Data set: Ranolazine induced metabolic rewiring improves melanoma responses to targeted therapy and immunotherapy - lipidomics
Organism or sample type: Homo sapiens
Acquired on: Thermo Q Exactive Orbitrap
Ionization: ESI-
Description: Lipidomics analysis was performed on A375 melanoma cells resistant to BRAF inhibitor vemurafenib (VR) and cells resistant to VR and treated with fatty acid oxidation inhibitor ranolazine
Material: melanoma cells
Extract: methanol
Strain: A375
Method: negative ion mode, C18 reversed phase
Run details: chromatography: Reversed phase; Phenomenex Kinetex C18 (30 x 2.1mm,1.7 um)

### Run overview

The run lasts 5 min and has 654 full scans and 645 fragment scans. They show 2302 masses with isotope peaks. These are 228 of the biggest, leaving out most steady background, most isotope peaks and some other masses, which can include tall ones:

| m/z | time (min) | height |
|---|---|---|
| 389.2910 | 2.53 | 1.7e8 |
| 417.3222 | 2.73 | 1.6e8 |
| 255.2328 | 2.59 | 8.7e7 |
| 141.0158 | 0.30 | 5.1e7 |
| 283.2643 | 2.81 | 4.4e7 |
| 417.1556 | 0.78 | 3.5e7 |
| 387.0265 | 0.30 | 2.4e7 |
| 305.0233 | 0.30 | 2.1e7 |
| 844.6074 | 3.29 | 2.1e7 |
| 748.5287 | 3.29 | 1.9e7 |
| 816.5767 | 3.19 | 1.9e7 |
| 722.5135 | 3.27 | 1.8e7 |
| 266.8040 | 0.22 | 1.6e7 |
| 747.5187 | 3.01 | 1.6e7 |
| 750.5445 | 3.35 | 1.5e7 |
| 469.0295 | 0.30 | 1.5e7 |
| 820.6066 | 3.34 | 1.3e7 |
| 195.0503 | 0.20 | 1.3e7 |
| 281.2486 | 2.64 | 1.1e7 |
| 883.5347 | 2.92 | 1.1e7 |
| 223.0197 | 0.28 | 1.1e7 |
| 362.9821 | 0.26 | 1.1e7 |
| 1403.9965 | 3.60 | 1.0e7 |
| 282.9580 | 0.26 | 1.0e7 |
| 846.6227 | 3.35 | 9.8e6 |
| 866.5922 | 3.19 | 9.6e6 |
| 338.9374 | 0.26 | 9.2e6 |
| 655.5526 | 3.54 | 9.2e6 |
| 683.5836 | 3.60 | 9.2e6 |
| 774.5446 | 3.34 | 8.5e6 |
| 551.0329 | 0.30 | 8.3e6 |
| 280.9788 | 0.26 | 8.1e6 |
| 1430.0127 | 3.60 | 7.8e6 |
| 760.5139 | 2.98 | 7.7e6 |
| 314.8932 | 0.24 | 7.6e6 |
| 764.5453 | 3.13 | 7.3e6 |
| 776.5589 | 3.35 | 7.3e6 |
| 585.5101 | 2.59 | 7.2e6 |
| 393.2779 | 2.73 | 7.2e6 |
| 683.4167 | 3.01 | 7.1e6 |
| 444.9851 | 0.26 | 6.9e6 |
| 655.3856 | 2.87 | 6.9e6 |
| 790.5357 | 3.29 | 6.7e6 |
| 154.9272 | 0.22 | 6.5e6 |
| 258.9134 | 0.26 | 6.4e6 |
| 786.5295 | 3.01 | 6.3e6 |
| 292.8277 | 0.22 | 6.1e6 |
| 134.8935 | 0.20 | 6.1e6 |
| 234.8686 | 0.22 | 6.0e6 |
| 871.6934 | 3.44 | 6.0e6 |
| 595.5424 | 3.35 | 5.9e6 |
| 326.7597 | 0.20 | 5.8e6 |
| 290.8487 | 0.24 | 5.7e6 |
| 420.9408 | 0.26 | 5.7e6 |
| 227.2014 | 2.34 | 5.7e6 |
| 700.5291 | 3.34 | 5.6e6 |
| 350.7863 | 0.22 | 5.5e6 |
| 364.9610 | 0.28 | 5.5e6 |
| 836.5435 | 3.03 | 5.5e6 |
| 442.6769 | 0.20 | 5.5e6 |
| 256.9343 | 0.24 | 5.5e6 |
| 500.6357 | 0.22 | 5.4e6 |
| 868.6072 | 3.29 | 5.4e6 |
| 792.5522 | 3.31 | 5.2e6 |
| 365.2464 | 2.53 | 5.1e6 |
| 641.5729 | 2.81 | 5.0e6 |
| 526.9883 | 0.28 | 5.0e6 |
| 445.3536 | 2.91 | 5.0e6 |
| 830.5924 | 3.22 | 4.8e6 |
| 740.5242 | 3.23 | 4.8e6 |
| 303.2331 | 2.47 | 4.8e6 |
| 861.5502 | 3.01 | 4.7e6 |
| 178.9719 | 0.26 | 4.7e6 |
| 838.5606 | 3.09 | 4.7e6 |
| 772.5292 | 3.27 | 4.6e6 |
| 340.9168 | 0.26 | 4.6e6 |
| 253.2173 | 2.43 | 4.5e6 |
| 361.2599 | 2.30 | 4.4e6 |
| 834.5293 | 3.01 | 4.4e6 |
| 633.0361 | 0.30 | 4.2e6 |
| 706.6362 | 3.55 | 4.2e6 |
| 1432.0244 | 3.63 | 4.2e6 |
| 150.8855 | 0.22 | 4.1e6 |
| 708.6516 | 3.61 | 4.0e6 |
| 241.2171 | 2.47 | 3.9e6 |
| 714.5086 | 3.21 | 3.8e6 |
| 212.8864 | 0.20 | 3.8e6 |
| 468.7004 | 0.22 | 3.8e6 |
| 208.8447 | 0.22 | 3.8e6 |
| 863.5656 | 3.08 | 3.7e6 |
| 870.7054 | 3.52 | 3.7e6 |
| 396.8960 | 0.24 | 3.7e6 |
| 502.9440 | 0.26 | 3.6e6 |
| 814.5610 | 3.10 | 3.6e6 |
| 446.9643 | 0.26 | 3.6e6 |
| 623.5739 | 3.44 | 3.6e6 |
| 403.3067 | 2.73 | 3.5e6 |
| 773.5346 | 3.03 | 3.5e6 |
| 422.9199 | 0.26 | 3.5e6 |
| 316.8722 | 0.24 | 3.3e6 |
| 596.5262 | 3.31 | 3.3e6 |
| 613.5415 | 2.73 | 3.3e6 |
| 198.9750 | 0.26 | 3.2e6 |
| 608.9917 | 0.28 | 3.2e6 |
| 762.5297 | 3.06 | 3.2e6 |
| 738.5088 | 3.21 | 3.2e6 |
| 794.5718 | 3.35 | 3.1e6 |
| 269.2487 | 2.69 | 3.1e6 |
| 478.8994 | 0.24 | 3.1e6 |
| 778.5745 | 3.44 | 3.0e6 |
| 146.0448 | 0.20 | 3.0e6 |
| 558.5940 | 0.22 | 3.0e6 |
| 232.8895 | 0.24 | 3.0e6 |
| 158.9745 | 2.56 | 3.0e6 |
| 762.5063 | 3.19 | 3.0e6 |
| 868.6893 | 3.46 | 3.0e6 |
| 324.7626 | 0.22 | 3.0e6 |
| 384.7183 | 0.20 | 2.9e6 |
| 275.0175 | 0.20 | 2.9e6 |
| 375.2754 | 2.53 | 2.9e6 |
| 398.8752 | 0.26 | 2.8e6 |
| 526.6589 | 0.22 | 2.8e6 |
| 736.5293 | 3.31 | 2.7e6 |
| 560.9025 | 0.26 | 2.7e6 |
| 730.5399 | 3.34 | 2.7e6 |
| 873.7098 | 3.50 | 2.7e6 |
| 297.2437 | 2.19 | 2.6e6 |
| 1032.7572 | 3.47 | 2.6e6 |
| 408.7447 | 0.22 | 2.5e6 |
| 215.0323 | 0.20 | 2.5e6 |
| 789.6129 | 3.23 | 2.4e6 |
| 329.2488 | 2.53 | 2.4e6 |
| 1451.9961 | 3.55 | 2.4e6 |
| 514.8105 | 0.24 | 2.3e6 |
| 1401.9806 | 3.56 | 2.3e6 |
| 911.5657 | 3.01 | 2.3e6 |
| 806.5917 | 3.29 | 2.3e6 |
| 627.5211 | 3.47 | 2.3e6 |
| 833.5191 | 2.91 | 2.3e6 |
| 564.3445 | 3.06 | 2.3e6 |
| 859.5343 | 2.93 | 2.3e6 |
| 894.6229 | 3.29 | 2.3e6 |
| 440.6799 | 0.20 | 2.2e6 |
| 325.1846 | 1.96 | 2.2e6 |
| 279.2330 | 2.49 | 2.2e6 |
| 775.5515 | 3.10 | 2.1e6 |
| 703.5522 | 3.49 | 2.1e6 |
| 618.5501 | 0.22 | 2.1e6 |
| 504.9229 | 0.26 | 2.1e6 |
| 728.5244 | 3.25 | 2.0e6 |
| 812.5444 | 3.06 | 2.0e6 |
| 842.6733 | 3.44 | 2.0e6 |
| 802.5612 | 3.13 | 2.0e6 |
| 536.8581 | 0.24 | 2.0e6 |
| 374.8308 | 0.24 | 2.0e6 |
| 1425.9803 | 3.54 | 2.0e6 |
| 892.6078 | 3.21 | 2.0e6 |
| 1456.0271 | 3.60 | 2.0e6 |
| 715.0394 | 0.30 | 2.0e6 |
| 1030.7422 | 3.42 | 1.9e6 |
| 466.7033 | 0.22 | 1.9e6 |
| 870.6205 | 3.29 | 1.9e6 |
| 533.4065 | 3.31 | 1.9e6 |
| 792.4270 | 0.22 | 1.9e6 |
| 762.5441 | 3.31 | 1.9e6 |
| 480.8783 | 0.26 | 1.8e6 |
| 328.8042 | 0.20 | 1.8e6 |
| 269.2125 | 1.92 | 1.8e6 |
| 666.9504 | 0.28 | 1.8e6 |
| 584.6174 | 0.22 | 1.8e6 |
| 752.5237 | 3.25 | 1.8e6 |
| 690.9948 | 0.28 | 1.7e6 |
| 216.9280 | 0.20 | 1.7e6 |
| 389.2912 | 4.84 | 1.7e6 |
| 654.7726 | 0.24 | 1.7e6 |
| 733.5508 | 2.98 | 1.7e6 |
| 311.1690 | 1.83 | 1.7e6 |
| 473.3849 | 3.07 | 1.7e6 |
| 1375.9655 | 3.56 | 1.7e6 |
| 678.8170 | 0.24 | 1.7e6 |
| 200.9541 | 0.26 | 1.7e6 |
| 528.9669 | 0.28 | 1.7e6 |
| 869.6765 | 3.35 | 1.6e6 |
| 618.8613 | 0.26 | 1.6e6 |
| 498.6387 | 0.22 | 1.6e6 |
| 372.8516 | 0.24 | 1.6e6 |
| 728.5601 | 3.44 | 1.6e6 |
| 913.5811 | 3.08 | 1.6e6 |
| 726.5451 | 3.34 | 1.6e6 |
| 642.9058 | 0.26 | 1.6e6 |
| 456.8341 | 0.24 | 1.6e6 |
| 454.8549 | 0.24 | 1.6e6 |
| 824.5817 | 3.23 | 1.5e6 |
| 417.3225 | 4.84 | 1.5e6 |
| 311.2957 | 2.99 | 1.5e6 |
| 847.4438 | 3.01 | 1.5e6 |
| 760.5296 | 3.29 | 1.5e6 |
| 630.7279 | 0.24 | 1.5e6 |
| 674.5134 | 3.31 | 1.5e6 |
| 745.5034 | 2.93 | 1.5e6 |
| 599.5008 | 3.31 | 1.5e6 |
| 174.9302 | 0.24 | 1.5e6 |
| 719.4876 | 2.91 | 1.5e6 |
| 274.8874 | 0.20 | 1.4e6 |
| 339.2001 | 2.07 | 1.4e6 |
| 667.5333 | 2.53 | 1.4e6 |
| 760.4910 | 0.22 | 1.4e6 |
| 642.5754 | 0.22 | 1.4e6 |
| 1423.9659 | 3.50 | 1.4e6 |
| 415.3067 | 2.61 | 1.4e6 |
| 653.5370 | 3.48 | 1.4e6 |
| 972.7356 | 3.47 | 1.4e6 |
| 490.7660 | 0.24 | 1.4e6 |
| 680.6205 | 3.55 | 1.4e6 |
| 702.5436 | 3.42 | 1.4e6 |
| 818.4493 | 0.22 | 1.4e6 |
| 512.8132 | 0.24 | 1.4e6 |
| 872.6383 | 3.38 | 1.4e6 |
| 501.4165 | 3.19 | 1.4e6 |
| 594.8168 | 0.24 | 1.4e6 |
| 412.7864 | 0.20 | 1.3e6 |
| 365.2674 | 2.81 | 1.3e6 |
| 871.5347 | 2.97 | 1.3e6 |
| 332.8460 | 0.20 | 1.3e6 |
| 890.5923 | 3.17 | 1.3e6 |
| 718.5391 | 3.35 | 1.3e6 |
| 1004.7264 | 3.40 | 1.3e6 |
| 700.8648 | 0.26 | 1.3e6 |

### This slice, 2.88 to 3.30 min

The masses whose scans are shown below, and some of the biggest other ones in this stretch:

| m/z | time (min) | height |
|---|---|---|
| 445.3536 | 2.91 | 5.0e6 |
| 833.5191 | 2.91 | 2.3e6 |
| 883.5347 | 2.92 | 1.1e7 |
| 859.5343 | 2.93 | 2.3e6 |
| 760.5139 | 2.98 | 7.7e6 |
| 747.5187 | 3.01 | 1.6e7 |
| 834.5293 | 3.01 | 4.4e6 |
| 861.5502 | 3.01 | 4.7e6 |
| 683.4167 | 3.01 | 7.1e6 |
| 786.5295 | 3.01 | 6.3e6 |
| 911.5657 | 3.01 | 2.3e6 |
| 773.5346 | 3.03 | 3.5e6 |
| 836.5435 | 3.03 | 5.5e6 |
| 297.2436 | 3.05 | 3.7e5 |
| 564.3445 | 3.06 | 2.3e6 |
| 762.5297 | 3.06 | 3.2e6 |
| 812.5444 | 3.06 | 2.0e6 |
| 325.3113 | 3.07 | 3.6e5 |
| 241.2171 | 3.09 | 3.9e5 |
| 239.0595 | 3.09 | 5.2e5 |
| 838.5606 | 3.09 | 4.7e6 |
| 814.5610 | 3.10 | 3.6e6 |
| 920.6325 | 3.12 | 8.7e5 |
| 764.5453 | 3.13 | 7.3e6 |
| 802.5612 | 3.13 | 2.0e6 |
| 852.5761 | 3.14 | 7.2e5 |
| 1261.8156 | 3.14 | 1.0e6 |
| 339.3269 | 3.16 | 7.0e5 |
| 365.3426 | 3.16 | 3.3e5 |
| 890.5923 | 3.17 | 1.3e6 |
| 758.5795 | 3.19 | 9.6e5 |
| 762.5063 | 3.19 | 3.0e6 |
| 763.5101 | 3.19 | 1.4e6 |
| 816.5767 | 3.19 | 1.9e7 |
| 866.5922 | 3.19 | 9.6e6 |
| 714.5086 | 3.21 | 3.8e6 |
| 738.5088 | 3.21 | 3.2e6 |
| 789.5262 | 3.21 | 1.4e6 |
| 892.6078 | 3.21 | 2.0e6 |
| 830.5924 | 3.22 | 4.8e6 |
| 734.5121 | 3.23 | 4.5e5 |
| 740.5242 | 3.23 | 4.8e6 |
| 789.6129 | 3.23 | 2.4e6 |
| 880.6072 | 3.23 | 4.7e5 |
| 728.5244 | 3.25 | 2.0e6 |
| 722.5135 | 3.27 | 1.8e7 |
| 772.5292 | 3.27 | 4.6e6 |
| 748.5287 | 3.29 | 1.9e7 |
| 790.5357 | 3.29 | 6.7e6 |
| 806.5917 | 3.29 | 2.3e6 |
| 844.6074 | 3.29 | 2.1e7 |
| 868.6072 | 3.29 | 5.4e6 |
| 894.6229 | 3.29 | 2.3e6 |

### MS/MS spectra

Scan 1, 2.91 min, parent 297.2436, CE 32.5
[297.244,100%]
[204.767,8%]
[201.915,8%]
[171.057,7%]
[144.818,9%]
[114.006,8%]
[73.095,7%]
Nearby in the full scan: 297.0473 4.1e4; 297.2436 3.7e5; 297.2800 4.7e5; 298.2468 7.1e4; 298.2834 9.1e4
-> Best ion formula, uncertain: C18H33O3-. The spectrum may be mixed.

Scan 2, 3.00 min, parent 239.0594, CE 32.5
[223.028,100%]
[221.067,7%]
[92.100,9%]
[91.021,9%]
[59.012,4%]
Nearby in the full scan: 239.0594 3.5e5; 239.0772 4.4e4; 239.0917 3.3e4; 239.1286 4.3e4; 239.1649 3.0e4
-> Candidate ion formulas, none certain: C8H15O6S-, score 0.20. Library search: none.

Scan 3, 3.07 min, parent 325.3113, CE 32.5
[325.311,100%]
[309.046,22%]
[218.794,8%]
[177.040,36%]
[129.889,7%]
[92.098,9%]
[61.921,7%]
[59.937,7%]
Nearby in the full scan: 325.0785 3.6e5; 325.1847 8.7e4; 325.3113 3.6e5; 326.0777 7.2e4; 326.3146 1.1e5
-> Best ion formula, uncertain: C21H41O2-. This scan alone may not settle the call. The spectrum may be mixed.

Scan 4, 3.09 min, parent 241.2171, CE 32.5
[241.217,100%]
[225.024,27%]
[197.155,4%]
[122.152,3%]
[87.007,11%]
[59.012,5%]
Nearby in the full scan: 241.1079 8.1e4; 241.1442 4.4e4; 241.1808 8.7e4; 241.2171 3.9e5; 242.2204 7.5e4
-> Ion formula C15H29O2-; adduct and structure open. May be an in-source fragment.

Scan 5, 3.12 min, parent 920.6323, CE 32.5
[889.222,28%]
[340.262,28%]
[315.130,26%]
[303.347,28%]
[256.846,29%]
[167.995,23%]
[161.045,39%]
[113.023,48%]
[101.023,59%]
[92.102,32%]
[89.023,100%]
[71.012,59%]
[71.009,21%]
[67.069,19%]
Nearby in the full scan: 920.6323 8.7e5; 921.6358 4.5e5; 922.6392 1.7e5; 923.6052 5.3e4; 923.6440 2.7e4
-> Best ion formula, uncertain: C48H90NO15-.

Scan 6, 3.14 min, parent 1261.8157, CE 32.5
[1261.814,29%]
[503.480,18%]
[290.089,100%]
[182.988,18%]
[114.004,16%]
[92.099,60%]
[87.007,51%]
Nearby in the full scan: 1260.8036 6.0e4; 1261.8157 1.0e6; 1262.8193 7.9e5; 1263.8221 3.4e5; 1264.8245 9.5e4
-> Best ion formula, uncertain: C65H117N2O21-.

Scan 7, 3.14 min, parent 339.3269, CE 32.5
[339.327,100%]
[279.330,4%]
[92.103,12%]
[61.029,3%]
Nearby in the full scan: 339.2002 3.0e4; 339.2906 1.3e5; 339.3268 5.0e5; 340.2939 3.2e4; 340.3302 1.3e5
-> Best ion formula, uncertain: C22H43O2-.

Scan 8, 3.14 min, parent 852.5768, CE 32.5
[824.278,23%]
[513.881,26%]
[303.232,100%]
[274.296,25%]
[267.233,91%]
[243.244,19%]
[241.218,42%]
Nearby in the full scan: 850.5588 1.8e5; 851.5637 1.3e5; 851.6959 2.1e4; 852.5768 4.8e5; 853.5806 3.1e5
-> Best ion formula, uncertain: C47H83NO10P-.

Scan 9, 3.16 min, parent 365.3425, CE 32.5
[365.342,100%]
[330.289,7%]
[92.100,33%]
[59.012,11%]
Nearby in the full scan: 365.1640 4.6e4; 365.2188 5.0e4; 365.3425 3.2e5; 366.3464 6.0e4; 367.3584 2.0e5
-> Best ion formula, uncertain: C24H45O2-. This scan alone may not settle the call.

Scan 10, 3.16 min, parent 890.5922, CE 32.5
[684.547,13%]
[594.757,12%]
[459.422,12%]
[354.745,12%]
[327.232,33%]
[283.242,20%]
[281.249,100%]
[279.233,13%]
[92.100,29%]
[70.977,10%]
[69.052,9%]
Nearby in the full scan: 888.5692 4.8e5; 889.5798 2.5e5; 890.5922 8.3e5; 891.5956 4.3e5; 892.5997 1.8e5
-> C50H85NO10P-; most likely C48H82NO8P as [M+CH3COO]-. No structure assigned. Class: Glycerophospholipids.
Annotated peaks: 279.233 C18H31O2- | 281.249 C18H33O2- | 283.242 C21H31- | 327.232 C22H31O2-

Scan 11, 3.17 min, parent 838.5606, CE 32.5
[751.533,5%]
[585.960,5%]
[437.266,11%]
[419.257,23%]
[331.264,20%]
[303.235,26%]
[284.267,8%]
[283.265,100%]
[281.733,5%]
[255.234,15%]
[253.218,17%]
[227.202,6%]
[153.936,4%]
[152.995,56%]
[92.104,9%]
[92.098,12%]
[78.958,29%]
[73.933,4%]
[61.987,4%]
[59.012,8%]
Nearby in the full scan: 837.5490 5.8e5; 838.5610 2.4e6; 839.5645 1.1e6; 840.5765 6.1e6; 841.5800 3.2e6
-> C46H81NO10P-; most likely C46H82NO10P as [M-H]-. No structure assigned. Class: Glycerophospholipids.
Annotated peaks: 152.995 C3H6O5P- | 227.202 C14H27O2- | 253.218 C16H29O2- | 283.265 C18H35O2- | 331.264 C22H35O2- | 419.257 C21H40O6P- | 437.266 C21H42O7P-

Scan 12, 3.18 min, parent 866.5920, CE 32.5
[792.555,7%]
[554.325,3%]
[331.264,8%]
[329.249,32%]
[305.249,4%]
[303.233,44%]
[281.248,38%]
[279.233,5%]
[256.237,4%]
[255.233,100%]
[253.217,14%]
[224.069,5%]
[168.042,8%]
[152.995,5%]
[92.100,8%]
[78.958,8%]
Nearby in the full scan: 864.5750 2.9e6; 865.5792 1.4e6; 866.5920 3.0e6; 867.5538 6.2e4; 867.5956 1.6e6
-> Level 3: PC 38:5 | C46H82NO8P | [M+CH3COO]-.
Annotated peaks: 168.042 C4H11NO4P- | 224.069 C7H15NO5P- | 253.217 C16H29O2- | 255.233 C16H31O2- | 279.233 C18H31O2- | 281.248 C18H33O2- | 303.233 C20H31O2- | 329.249 C22H33O2- | 331.264 C22H35O2- | 792.555 C45H79NO8P-

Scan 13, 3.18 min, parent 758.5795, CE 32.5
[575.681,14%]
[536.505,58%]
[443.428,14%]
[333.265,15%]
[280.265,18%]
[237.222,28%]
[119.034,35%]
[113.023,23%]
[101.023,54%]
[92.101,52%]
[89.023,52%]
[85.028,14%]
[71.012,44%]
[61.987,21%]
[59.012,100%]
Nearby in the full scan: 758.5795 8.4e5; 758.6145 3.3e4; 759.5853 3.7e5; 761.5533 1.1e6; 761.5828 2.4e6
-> Ion formula C42H80NO10-; adduct and structure open.

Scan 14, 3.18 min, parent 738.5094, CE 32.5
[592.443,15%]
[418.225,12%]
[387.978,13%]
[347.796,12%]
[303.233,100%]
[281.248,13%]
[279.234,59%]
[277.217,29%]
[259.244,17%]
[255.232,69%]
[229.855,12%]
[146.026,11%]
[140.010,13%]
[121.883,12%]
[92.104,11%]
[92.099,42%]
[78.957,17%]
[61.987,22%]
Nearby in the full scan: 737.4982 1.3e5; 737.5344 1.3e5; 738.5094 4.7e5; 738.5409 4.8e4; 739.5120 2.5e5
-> Formula: undetermined. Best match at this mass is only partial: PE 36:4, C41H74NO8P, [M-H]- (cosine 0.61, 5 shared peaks).

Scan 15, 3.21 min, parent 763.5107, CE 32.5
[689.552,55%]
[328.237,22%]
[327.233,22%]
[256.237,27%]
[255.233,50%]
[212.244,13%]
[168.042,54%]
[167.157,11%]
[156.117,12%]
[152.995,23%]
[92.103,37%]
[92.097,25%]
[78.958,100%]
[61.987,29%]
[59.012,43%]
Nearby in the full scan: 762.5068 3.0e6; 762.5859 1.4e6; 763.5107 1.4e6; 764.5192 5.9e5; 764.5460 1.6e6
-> Ion formula C43H73NO8P-; adduct and structure open. What was isolated is the M+1 isotope of that ion.

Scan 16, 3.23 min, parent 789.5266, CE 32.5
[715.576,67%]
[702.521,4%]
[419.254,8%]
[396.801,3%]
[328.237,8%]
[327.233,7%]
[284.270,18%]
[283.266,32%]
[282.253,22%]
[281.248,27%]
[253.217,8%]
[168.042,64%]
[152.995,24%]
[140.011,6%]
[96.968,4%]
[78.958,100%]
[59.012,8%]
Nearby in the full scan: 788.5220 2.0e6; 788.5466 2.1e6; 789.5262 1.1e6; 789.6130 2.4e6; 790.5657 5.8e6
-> Best ion formula, uncertain: C45H75NO8P-. What was isolated is the M+1 isotope of that ion. The spectrum may be mixed.

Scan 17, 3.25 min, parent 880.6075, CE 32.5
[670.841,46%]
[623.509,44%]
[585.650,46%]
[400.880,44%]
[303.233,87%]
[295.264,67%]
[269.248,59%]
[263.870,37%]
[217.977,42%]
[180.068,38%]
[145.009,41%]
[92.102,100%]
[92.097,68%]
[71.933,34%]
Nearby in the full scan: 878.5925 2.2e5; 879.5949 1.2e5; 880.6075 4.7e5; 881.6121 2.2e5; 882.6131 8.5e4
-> Best ion formula, uncertain: C49H87NO10P-.

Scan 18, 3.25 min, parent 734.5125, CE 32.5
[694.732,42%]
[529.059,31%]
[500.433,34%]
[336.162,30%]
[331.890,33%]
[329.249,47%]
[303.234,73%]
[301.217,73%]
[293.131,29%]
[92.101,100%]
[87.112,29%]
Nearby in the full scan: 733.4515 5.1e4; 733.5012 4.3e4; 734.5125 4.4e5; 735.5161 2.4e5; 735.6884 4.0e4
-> Best ion formula, uncertain: C42H73NO7P-. This ion alone may not settle the call.

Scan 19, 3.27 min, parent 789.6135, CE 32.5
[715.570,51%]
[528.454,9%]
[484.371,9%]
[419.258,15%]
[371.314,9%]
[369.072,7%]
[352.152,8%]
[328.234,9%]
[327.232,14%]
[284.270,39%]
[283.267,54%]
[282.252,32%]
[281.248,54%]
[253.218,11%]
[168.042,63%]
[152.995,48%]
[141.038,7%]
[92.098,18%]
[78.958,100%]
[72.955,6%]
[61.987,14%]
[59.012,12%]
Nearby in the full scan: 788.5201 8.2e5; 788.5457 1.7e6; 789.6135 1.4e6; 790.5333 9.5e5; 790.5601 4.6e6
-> Ion formula C43H86N2O8P-; adduct and structure open.

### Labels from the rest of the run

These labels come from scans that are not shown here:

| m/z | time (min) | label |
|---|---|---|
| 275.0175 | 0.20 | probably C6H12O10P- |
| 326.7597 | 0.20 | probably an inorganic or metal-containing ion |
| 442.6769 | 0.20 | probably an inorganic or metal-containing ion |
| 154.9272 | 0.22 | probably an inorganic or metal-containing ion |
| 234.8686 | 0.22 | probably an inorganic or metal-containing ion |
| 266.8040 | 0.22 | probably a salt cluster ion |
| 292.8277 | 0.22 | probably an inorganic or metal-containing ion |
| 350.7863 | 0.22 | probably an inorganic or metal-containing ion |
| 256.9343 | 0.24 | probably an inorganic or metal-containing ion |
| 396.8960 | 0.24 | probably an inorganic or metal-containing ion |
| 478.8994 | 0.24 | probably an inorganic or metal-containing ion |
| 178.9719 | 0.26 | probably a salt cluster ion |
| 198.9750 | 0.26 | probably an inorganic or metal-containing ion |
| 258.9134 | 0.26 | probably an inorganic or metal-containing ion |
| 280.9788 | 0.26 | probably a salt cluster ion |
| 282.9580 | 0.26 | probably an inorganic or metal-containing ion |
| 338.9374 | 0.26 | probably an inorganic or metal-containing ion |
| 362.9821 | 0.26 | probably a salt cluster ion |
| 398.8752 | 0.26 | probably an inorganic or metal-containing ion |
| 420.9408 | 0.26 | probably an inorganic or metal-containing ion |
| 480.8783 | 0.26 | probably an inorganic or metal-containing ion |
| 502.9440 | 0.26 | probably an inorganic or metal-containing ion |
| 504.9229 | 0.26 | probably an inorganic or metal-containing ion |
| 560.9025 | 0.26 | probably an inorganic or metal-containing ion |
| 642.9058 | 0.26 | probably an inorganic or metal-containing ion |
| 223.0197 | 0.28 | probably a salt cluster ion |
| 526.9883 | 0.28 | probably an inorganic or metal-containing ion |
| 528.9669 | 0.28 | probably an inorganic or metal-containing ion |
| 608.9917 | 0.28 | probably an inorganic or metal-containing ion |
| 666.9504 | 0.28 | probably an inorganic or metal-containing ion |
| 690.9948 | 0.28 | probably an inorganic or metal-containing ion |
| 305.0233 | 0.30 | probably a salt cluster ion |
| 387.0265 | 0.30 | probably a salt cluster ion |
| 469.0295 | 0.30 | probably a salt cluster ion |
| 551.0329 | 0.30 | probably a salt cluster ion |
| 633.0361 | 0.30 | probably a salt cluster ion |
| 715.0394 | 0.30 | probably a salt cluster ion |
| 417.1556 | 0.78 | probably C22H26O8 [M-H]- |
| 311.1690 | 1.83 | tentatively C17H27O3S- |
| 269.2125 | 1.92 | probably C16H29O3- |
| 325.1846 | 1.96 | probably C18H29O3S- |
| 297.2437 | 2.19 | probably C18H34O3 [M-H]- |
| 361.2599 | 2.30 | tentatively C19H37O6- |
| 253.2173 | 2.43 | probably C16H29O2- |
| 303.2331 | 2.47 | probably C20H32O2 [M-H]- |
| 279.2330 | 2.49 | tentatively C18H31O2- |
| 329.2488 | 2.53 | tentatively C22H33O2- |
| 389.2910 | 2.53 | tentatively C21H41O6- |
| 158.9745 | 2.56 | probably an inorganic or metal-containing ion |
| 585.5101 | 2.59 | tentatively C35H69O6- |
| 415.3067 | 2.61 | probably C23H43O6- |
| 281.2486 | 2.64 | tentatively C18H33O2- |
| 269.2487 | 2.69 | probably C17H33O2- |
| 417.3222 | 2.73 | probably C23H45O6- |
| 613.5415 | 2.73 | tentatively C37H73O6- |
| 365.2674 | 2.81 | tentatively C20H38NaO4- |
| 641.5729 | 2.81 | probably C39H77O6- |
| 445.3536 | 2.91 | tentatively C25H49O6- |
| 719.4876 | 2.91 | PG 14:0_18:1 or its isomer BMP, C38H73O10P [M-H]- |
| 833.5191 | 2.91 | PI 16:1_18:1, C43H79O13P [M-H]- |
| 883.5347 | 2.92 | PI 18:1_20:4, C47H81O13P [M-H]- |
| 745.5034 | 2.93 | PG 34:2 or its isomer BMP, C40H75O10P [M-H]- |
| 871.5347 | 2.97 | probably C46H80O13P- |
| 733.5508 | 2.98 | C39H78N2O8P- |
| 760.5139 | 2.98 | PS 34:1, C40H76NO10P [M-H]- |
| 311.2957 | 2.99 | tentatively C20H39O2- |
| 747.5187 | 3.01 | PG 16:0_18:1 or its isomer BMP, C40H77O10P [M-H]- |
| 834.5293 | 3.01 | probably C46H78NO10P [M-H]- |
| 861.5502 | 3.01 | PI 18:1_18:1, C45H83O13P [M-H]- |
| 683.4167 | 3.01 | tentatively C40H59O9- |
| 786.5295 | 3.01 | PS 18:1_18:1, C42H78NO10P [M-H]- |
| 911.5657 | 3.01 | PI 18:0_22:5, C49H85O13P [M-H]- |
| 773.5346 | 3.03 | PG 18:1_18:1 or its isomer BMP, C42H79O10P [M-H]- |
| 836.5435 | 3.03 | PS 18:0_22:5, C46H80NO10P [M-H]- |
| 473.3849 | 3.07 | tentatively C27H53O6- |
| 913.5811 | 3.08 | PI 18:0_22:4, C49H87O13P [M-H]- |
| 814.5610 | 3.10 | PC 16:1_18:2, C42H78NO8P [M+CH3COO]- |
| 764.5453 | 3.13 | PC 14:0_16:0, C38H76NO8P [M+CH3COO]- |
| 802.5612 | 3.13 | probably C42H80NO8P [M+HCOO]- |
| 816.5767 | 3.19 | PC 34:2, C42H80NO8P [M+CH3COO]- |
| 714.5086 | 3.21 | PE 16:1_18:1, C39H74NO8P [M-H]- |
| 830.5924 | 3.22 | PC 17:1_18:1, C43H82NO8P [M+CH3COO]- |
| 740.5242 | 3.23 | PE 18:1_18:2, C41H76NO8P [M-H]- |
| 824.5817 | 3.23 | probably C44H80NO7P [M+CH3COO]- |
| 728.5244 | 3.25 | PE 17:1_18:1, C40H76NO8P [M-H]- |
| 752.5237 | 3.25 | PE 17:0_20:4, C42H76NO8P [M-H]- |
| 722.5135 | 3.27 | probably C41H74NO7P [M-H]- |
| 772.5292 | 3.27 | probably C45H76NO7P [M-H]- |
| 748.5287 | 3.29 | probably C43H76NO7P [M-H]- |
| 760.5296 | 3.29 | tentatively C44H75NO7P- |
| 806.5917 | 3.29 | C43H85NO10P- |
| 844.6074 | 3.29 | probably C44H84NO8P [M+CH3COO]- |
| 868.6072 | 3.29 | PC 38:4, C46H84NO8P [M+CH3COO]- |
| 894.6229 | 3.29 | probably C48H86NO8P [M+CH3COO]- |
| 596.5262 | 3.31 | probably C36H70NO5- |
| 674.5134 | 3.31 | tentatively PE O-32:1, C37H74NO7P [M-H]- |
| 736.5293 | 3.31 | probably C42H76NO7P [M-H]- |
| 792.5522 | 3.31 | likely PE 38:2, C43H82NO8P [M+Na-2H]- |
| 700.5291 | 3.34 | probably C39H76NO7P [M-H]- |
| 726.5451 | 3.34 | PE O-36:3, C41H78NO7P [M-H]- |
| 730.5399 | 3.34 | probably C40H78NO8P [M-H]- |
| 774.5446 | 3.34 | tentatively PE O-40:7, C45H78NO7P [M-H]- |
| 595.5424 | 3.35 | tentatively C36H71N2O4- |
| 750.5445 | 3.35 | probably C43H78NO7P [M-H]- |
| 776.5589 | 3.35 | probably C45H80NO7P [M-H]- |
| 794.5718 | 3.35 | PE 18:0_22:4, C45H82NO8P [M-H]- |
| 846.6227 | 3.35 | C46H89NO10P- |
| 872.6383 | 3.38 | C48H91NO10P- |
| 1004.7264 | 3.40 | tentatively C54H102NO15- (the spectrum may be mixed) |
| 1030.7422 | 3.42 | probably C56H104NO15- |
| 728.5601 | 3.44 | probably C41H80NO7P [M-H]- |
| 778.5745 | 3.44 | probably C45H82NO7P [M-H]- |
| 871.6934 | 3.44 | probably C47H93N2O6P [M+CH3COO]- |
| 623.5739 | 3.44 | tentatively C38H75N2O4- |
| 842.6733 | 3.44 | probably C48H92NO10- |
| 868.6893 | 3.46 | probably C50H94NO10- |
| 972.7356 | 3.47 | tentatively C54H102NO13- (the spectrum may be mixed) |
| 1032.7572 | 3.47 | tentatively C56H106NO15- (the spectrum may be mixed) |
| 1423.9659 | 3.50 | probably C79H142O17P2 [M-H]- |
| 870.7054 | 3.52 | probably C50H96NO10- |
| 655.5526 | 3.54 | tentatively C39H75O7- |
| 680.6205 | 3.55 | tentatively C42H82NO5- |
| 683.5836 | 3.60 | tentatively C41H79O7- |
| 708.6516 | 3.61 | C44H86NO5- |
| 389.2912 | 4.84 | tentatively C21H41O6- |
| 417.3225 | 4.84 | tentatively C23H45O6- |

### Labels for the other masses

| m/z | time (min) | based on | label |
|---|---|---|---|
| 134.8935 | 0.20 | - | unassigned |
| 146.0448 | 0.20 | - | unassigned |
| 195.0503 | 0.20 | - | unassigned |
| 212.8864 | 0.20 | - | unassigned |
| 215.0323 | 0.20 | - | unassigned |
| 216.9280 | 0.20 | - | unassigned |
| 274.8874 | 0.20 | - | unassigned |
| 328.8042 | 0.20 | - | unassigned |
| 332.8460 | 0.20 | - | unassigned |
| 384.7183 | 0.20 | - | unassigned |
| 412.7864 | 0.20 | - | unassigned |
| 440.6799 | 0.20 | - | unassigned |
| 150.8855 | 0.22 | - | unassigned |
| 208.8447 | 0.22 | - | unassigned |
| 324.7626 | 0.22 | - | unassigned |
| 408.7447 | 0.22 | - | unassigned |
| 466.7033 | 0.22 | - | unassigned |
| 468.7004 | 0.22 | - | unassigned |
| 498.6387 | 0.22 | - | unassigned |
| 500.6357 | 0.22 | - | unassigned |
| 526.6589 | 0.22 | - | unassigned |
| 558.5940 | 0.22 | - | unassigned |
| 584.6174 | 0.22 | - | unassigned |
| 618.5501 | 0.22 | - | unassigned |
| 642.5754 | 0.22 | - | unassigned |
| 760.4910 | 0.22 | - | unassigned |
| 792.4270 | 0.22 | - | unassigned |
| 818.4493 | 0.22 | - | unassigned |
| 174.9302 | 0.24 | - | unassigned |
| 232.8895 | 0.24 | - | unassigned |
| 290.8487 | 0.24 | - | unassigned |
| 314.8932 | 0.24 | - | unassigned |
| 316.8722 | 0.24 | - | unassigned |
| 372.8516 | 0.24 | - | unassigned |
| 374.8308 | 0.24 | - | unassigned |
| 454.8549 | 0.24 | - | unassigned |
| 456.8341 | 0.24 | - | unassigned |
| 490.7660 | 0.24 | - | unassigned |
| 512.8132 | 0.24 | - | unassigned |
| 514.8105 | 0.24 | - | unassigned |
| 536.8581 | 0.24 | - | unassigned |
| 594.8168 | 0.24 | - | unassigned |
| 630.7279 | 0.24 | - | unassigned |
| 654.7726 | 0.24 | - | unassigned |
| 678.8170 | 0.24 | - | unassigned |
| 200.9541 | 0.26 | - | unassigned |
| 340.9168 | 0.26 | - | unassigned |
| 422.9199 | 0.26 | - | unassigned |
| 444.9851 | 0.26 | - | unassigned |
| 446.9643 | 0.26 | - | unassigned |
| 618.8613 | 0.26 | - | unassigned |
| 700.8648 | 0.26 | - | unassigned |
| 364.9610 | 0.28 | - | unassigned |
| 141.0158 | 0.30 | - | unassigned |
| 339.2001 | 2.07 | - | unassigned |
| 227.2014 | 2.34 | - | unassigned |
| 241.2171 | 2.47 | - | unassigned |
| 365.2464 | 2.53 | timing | probably [M+Cl]- of the molecule that gives 389.2910 (tentatively C19H38O4) |
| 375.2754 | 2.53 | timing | probably [M+HCOO]- of the molecule that gives 389.2910 (tentatively C19H38O4) |
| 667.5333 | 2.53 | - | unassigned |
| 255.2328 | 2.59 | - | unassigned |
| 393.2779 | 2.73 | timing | probably [M+Cl]- of the molecule that gives 417.3222 (C21H42O4) |
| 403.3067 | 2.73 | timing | probably [M+HCOO]- of the molecule that gives 417.3222 (C21H42O4) |
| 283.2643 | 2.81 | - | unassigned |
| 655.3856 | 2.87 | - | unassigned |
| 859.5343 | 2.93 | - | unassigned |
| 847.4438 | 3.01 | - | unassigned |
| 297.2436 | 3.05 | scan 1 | tentatively C18H33O3- (the spectrum may be mixed) |
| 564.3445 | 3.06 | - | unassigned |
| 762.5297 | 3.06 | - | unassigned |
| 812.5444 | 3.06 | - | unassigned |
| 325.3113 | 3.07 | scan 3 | tentatively C21H41O2- (the spectrum may be mixed) |
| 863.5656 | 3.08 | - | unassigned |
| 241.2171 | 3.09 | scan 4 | probably C15H29O2- |
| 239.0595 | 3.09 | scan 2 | unassigned |
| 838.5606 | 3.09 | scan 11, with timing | probably C46H82NO10P [M-H]-, though it may just be [M-H+CH3COONa]- of the molecule that gives 802.5612 (C42H80NO8P) |
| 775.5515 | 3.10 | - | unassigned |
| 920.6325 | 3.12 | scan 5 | tentatively C48H90NO15- |
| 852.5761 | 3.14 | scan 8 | tentatively C47H83NO10P- |
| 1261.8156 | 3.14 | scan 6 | tentatively C65H117N2O21- |
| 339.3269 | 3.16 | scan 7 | tentatively C22H43O2- |
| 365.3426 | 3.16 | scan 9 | tentatively C24H45O2- |
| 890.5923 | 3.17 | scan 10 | probably C48H82NO8P [M+CH3COO]- |
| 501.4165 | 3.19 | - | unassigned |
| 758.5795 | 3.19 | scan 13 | probably C42H80NO10- |
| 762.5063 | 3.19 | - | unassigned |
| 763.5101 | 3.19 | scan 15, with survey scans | probably an isotope peak of 762.5063 |
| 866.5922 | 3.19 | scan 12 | PC 38:5, C46H82NO8P [M+CH3COO]- |
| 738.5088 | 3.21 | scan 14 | unassigned |
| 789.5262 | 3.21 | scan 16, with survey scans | probably an isotope peak of 788.5225 |
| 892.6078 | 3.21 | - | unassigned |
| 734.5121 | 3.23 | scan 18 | tentatively C42H73NO7P- |
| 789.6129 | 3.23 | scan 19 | probably C43H86N2O8P- |
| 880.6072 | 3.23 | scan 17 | tentatively C49H87NO10P- |
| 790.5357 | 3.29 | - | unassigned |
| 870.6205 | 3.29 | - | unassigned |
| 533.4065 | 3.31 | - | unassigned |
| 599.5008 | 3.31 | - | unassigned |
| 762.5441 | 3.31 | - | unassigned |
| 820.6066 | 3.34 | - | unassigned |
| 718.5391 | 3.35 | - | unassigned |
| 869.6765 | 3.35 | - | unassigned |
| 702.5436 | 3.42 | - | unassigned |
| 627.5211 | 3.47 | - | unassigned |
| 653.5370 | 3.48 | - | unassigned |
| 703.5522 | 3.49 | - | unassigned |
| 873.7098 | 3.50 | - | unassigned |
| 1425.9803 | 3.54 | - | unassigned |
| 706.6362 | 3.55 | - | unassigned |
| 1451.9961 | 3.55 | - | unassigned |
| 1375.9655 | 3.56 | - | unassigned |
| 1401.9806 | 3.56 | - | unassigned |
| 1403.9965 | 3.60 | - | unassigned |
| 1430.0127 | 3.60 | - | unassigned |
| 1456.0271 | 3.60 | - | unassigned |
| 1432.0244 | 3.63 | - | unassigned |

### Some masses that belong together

- At 2.53 min, 3 masses probably come from one molecule, C19H38O4: 389.2910 [M+CH3COO]-, 375.2754 [M+HCOO]- and 365.2464 [M+Cl]-.
- At 2.73 min, 3 masses probably come from one molecule, C21H42O4: 417.3222 [M+CH3COO]-, 403.3067 [M+HCOO]- and 393.2779 [M+Cl]-.